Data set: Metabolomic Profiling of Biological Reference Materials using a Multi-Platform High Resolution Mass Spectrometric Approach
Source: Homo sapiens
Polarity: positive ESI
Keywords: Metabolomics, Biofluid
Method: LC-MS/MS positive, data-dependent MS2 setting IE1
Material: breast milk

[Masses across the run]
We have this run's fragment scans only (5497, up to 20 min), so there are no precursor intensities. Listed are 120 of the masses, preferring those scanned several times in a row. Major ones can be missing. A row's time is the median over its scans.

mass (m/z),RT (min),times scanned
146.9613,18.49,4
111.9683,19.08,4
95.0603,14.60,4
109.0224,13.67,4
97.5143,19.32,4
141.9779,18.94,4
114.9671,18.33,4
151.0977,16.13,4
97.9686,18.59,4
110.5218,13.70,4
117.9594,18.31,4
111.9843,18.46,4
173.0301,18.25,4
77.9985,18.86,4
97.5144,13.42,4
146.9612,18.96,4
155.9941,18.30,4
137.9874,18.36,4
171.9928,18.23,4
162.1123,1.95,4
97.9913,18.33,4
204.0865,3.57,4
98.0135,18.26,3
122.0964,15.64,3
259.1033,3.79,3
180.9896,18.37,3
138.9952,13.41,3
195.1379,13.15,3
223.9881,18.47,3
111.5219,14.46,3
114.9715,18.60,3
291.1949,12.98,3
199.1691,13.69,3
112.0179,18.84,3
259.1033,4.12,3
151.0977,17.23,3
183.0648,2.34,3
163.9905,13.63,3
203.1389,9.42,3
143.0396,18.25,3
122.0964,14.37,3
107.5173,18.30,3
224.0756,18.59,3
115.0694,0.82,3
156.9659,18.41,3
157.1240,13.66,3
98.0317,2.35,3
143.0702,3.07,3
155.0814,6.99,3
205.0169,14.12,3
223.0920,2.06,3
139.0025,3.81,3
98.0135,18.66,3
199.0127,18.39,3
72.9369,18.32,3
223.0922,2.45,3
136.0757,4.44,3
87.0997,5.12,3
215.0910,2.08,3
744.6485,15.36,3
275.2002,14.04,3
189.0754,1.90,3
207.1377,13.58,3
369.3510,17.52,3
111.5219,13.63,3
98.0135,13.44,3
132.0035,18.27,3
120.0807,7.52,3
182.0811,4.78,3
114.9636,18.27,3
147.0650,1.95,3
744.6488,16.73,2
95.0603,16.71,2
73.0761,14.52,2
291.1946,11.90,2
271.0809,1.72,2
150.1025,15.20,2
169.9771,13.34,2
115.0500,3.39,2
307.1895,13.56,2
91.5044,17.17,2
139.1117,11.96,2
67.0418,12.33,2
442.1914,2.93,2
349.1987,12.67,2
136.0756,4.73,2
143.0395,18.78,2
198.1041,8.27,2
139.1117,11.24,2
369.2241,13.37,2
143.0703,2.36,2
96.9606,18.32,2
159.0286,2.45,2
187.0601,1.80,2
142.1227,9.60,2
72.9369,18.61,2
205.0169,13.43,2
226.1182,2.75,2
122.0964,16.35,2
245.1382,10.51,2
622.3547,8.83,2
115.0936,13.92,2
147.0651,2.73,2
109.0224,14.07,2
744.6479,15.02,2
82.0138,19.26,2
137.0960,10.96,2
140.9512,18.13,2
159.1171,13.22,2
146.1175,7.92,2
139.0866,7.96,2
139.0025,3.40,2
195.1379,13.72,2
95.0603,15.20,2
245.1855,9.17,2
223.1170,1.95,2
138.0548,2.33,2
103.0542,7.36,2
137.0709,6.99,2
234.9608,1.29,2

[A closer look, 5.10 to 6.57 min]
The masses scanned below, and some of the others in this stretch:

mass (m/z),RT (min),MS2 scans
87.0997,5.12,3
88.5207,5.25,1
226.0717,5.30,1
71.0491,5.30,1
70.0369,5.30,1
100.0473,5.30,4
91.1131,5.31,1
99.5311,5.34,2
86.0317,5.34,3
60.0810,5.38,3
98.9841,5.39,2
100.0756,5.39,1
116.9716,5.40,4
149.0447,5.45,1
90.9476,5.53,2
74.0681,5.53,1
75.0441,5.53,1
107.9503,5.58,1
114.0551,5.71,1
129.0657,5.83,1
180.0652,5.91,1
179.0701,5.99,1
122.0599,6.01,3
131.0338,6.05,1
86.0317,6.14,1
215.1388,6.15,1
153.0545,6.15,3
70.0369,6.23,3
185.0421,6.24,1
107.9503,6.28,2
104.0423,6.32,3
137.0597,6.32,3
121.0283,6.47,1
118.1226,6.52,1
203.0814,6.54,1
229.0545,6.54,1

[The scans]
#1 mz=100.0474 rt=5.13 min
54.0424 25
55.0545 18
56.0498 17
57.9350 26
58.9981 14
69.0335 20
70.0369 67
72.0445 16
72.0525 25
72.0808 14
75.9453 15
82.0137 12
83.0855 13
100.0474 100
Ion formula C5H7O2+; adduct and structure open. The selected precursor is its M+1 isotope peak.

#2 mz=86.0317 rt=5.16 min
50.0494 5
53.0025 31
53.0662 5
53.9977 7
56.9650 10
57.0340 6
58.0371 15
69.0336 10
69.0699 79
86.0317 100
Ion formula C4H5O2+; adduct and structure open. The selected precursor is its M+1 isotope peak.

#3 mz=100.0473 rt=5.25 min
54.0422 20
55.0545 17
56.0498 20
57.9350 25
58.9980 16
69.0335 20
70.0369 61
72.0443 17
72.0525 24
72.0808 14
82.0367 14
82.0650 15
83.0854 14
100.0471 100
Ion formula C5H7O2+; adduct and structure open. The selected precursor is its M+1 isotope peak.

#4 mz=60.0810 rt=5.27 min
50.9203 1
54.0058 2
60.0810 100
Ion formula probably C3H10N+. May be an in-source fragment.

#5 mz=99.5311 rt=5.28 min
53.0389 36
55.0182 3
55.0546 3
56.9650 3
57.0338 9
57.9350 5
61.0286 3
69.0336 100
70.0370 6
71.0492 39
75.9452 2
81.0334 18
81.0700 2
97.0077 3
No annotation.

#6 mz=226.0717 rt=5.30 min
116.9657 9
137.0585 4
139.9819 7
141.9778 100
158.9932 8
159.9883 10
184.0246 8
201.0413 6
Formula candidates: C11H16NS2+, score 0.35.

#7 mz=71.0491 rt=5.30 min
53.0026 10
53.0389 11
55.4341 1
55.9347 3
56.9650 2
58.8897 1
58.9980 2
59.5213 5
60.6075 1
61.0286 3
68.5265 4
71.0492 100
Ion formula probably C4H7O+.

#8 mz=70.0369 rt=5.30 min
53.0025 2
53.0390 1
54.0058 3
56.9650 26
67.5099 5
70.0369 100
Ion formula probably C4H5O+. The selected precursor is its M+1 isotope peak.

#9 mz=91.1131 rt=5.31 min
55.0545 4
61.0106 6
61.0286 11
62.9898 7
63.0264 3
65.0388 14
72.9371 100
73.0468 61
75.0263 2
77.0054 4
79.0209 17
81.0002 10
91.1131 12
Not annotated.

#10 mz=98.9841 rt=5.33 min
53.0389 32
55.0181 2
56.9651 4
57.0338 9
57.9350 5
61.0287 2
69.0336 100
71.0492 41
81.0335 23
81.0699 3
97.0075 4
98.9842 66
Unassigned.

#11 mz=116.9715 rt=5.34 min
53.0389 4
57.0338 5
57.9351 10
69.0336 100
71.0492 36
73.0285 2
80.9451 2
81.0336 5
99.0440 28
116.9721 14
Not annotated.

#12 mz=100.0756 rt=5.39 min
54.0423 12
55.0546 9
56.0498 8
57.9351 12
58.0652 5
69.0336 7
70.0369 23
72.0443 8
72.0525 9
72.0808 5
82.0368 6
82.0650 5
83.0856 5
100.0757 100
Ion formula C5H10NO+; adduct and structure open.

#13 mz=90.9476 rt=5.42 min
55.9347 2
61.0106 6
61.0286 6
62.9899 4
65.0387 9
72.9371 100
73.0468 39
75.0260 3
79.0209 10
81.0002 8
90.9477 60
Losses from the precursor: H2O to 72.9371.

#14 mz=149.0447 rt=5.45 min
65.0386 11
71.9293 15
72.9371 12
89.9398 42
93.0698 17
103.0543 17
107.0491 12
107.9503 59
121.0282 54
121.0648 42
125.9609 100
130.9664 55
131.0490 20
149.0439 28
No annotation.

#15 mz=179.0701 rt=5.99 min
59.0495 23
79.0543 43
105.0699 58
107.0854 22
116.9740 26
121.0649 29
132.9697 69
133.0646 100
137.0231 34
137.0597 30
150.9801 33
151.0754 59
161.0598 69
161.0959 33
Losses from the precursor: H2O to 161.0598, CO to 151.0754, CH2O2 to 133.0646, C2H2O3 to 105.0699. By mass alone: 121.0649 C8H9O+, 107.0854 C8H11+, 105.0699 C8H9+, 79.0543 C6H7+, 59.0495 C3H7O+.

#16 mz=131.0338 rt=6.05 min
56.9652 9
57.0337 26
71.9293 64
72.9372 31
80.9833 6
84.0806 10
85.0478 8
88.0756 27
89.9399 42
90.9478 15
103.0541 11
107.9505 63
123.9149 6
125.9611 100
Ion formula probably C5H7O4+.

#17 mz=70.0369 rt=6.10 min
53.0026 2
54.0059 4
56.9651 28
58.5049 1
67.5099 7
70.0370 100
Ion formula probably C4H5O+. The selected precursor is its M+1 isotope peak.

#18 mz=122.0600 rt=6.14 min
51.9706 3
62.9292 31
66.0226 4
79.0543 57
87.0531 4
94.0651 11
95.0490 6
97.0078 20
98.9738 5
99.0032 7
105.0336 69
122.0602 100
Tentatively Benzamide, NC(=O)c1ccccc1 or a related isomer (C7H7NO, [M+H]+).
Ranked candidates for C7H7NO [M+H]+: 0.34 Benzamide, NC(=O)c1ccccc1; 0.17 4-azatricyclo[3.3.0.02,8]oct-6-en-3-one, O=C1NC2C=CC3C1C23; 0.07 2-azabicyclo[2.2.2]octa-5,7-dien-3-one, O=C1NC2C=CC1C=C2; 0.03 5-isocyanatocyclohexa-1,3-diene, O=C=NC1C=CC=CC1; 0.39 none of these
Peak formulas, by exact mass: 122.0602 C7H8NO+ (precursor); 105.0336 C7H5O+; 95.0490 C6H7O+; 94.0651 C6H8N+; 79.0543 C6H7+

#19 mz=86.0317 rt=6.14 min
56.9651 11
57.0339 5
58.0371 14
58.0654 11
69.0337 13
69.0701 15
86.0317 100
Ion formula C4H5O2+; adduct and structure open. The selected precursor is its M+1 isotope peak.

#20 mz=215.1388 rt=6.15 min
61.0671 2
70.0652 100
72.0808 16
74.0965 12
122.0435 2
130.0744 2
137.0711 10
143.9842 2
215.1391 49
Ion formula C10H19N2O3+; adduct and structure open. Class: Carboxylic acids and derivatives.
Peak formulas, by exact mass: 215.1391 C10H19N2O3+ (precursor); 137.0711 C7H9N2O+; 74.0965 C4H12N+; 72.0808 C4H10N+; 70.0652 C4H8N+

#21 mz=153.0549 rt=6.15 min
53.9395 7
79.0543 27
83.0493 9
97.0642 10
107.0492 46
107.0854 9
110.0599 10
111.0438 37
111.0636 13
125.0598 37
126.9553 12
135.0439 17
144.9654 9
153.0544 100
Likely formula C8H8O3 ([M+H]+, ion C8H9O3+).
Ranked candidates for C8H8O3 [M+H]+: 0.06 6,8a-dihydro-4aH-pyrano[3,2-b]pyran-2-one, O=C1C=CC2OCC=CC2O1; 0.06 CC1OC1C=C1C=CC(=O)O1 (in silico); 0.03 5-[(E)-4-hydroxybut-2-enylidene]furan-2-one, O=C1C=CC(=CC=CCO)O1; 0.85 none of these
Peak formulas, by exact mass: 153.0544 C8H9O3+ (precursor); 135.0439 C8H7O2+; 125.0598 C7H9O2+; 111.0438 C6H7O2+; 107.0492 C7H7O+; 97.0642 C6H9O+; 83.0493 C5H7O+; 79.0543 C6H7+

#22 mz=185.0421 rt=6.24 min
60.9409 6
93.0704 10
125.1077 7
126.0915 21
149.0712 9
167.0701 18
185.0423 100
Ion formula probably C6H10NaO5+. This ion alone may not settle the call.

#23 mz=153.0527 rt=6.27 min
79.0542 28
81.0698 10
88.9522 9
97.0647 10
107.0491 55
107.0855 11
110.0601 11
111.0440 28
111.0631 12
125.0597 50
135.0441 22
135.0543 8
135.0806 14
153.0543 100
By mass alone: 125.0597 C7H9O2+, 111.0440 C6H7O2+, 107.0491 C7H7O+, 97.0647 C6H9O+, 81.0698 C6H9+, 79.0542 C6H7+.

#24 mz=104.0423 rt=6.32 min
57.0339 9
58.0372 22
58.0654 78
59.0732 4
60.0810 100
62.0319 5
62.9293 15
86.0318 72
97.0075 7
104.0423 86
Ion formula probably C4H7O3+. The selected precursor is its M+1 isotope peak.

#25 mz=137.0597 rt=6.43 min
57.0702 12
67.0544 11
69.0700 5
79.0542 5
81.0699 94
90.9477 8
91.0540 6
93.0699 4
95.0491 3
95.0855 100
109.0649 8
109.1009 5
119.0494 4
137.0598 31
Ion formula C8H9O2+; adduct and structure open.

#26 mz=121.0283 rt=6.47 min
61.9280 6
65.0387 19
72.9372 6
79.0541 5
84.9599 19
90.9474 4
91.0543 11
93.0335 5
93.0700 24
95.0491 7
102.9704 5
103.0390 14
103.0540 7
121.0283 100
Ion formula C7H5O2+; adduct and structure open.

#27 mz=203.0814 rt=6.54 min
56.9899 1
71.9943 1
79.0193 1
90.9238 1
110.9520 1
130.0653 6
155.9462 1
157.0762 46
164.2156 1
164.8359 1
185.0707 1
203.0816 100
Ion formula C11H11N2O2+; adduct and structure open.
Peak formulas, by exact mass: 203.0816 C11H11N2O2+ (precursor); 157.0762 C10H9N2+; 130.0653 C9H8N+

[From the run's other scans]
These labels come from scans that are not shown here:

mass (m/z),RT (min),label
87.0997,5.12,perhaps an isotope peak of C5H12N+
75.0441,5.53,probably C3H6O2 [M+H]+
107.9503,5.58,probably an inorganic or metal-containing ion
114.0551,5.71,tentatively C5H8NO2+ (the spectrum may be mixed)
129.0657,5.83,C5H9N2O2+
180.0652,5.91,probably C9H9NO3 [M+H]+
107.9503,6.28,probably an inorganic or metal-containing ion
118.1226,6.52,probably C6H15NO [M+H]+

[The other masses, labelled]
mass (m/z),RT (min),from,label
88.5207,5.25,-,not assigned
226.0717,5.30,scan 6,not assigned
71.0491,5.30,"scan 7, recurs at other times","tentatively C4H7O+ (perhaps background, or a peak's tail)"
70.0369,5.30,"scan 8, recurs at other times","perhaps an isotope peak of C4H5O+ (perhaps background, or a peak's tail)"
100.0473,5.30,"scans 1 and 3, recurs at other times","perhaps an isotope peak of C5H7O2+ (perhaps background, or a peak's tail)"
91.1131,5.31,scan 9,not assigned
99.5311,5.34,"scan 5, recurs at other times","not assigned (perhaps background, or a peak's tail)"
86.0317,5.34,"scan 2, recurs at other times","perhaps an isotope peak of C4H5O2+ (perhaps background, or a peak's tail)"
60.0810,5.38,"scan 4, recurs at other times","tentatively C3H10N+ (perhaps background, or a peak's tail)"
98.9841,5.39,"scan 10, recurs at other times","not assigned (perhaps background, or a peak's tail)"
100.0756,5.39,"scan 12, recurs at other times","probably C5H10NO+ (perhaps background, or a peak's tail)"
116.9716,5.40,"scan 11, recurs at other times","not assigned (perhaps background, or a peak's tail)"
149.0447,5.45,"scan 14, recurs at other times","not assigned (perhaps background, or a peak's tail)"
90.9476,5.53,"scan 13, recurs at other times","not assigned (perhaps background, or a peak's tail)"
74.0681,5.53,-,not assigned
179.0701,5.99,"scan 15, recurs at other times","not assigned (perhaps background, or a peak's tail)"
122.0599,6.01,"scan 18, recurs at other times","tentatively Benzamide or an isomer, C7H7NO [M+H]+ (perhaps background, or a peak's tail)"
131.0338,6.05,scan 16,tentatively C5H7O4+
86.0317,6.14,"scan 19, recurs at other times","perhaps an isotope peak of C4H5O2+ (perhaps background, or a peak's tail)"
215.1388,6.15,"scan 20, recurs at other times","C10H19N2O3+ (perhaps background, or a peak's tail)"
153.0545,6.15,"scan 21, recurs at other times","probably C8H8O3 [M+H]+ (perhaps background, or a peak's tail)"
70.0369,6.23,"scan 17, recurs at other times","perhaps an isotope peak of C4H5O+ (perhaps background, or a peak's tail)"
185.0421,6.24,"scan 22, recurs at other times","tentatively C6H10NaO5+ (perhaps background, or a peak's tail)"
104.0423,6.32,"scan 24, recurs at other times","perhaps an isotope peak of C4H7O3+ (perhaps background, or a peak's tail)"
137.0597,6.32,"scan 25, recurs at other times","probably C8H9O2+ (perhaps background, or a peak's tail)"
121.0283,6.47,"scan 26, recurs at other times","probably C7H5O2+ (perhaps background, or a peak's tail)"
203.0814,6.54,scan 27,C11H11N2O2+
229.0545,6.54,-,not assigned